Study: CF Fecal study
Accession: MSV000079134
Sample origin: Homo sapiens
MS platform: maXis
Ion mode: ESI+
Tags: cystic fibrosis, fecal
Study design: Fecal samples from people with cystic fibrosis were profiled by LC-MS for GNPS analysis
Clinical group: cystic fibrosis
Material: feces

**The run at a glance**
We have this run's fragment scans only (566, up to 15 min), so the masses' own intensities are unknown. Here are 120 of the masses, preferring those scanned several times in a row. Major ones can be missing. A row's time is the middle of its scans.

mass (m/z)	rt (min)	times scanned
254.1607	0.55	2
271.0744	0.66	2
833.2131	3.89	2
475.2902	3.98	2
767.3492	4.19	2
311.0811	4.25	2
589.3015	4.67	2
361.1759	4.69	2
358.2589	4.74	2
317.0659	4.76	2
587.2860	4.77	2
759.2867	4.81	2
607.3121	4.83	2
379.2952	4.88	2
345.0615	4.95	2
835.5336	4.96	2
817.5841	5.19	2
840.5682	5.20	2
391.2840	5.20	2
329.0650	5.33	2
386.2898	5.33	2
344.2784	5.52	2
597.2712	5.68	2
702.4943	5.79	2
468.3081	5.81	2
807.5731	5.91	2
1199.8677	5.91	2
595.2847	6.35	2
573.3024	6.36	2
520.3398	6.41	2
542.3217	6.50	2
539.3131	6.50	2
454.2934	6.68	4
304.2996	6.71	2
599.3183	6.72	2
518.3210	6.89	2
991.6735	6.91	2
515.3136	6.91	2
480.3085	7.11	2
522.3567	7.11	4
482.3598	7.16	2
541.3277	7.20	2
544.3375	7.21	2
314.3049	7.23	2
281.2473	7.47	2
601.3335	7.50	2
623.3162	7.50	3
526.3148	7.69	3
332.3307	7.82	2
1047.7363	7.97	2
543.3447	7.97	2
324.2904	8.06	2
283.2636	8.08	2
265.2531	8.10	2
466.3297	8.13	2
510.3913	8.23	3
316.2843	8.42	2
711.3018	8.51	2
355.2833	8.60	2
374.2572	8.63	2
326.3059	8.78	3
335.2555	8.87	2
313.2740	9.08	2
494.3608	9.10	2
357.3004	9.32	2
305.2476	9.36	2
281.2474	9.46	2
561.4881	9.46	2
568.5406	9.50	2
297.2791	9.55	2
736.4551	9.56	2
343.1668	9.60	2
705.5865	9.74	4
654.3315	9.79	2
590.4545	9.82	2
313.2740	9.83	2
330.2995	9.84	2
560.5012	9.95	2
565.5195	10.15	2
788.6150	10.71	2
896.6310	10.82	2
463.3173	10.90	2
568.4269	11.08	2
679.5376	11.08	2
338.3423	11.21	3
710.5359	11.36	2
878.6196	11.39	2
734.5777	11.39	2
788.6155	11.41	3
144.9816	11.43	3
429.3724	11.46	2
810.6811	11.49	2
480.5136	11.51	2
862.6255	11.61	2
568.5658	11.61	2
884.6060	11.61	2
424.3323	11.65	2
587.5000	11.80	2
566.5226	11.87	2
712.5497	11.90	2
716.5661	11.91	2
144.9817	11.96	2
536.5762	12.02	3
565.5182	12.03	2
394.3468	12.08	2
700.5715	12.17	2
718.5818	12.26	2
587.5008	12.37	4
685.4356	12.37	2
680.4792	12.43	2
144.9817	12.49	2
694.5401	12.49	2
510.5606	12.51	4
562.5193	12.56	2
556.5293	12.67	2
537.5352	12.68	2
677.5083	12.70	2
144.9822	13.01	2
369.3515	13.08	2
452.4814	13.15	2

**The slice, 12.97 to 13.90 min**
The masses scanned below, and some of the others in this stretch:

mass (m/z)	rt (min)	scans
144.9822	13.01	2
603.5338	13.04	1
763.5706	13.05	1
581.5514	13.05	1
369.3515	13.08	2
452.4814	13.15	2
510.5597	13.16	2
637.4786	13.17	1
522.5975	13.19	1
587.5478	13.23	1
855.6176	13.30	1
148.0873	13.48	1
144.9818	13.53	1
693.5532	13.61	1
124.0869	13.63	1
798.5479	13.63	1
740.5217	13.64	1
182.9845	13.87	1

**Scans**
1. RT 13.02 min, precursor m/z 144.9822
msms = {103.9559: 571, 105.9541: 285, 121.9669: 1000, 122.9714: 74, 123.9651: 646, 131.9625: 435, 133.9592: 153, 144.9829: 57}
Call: Likely inorganic or metal-containing ion.

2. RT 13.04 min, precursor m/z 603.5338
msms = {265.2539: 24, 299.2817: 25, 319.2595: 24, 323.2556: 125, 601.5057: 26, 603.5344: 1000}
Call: Likely formula C37H72O4 ([M+Na]+, ion C37H72NaO4+). This ion alone may not settle the call.
Fragment ions:
  265.2539 C18H33O+
  319.2595 C19H36NaO2+
  603.5344 C37H72NaO4+ (precursor)

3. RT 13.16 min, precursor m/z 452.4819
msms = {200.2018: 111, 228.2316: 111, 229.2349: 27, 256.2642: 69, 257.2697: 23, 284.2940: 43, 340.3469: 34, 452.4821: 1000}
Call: [M+H]+ of C30H61NO; a weak lead is N-hexadecyltetradecanamide, CCCCCCCCCCCCCCCCNC(=O)CCCCCCCCCCCCC or something close to it.
Fragment ions:
  200.2018 C12H26NO+
  228.2316 C14H30NO+
  256.2642 C16H34NO+
  284.2940 C18H38NO+
  452.4821 C30H62NO+ (precursor)
Candidates for C30H61NO [M+H]+, with the chance of each:
  N-hexadecyltetradecanamide, CCCCCCCCCCCCCCCCNC(=O)CCCCCCCCCCCCC, p=0.36
  N-octadecyldodecanamide, CCCCCCCCCCCCCCCCCCNC(=O)CCCCCCCCCCC, p=0.33
  N-tetradecylhexadecanamide, CCCCCCCCCCCCCCCC(=O)NCCCCCCCCCCCCCC, p=0.11
  not listed, p=0.20

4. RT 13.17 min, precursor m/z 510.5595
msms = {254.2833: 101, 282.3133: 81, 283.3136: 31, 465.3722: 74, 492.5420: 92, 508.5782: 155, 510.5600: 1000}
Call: Tentative composition C34H72NO+. This scan alone may not settle the call.

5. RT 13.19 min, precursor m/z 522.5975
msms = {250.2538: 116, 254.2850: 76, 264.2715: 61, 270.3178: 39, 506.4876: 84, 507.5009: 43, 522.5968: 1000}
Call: Composition C36H76N+; not identified further. This scan alone may not settle the call.

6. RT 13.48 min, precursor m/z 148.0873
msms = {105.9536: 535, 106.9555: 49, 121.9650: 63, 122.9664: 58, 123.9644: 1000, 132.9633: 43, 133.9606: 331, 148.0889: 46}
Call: Likely inorganic or metal-containing ion.

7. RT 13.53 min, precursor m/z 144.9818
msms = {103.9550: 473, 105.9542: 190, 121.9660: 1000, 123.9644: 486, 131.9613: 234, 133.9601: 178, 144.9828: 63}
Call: Likely inorganic or metal-containing ion.

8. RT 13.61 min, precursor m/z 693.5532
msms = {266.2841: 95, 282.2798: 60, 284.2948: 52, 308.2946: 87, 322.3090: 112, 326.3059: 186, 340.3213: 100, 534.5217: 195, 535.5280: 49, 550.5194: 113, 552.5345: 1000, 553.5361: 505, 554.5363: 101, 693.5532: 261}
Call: Likely the lipid PE-Cer 35:0;O3 (C37H77N2O7P, [M+H]+).
Fragment ions:
  266.2841 C18H36N+
  282.2798 C18H36NO+
  284.2948 C18H38NO+
  308.2946 C20H38NO+
  322.3090 C21H40NO+
  326.3059 C20H40NO2+
  340.3213 C21H42NO2+
  534.5217 C35H68NO2+
  550.5194 C35H68NO3+
  552.5345 C35H70NO3+
  693.5532 C37H78N2O7P+ (precursor)

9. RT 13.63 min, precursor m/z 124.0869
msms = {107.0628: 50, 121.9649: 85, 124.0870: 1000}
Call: Composition C6H10N3+; not identified further. This scan alone may not settle the call.

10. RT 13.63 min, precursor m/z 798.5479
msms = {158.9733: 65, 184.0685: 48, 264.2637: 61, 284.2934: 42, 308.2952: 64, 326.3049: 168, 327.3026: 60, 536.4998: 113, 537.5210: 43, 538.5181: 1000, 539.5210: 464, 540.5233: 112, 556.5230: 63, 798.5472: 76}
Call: Likely the lipid PI-Cer 34:0;O3 (C40H80NO12P, [M+H]+).
Fragment ions:
  284.2934 C18H38NO+
  308.2952 C20H38NO+
  326.3049 C20H40NO2+
  327.3026 C24H39+
  536.4998 C34H66NO3+
  537.5210 C35H69O3+
  538.5181 C34H68NO3+
  798.5472 C40H81NO12P+ (precursor)

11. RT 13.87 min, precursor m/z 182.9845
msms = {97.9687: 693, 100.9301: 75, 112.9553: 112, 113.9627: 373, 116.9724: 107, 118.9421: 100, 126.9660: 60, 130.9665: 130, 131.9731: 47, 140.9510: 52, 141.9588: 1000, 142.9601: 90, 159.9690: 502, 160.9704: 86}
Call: Likely inorganic or metal-containing ion.

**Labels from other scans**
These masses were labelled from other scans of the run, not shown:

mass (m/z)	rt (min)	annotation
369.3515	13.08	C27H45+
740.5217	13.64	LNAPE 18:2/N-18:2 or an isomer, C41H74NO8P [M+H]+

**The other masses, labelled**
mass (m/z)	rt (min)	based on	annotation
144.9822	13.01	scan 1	probably an inorganic or metal-containing ion
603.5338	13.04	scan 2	probably C37H72O4 [M+Na]+
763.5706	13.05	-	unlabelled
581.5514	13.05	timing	probably [M+H]+ of the molecule that gives 603.5338 (C37H72O4)
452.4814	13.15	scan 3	tentatively N-hexadecyltetradecanamide or an isomer, C30H61NO [M+H]+
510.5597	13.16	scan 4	tentatively C34H72NO+
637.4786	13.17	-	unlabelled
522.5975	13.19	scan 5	probably C36H76N+
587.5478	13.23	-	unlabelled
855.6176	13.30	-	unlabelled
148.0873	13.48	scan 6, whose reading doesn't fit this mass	unlabelled
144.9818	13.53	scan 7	probably an inorganic or metal-containing ion
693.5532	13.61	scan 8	likely PE-Cer 35:0;O3, C37H77N2O7P [M+H]+
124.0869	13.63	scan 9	probably C6H10N3+
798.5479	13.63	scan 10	likely PI-Cer 34:0;O3, C40H80NO12P [M+H]+
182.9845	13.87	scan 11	probably an inorganic or metal-containing ion

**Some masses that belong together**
- At 13.04 min, 2 masses probably come from one molecule, C37H72O4: 603.5338 [M+Na]+ and 581.5514 [M+H]+.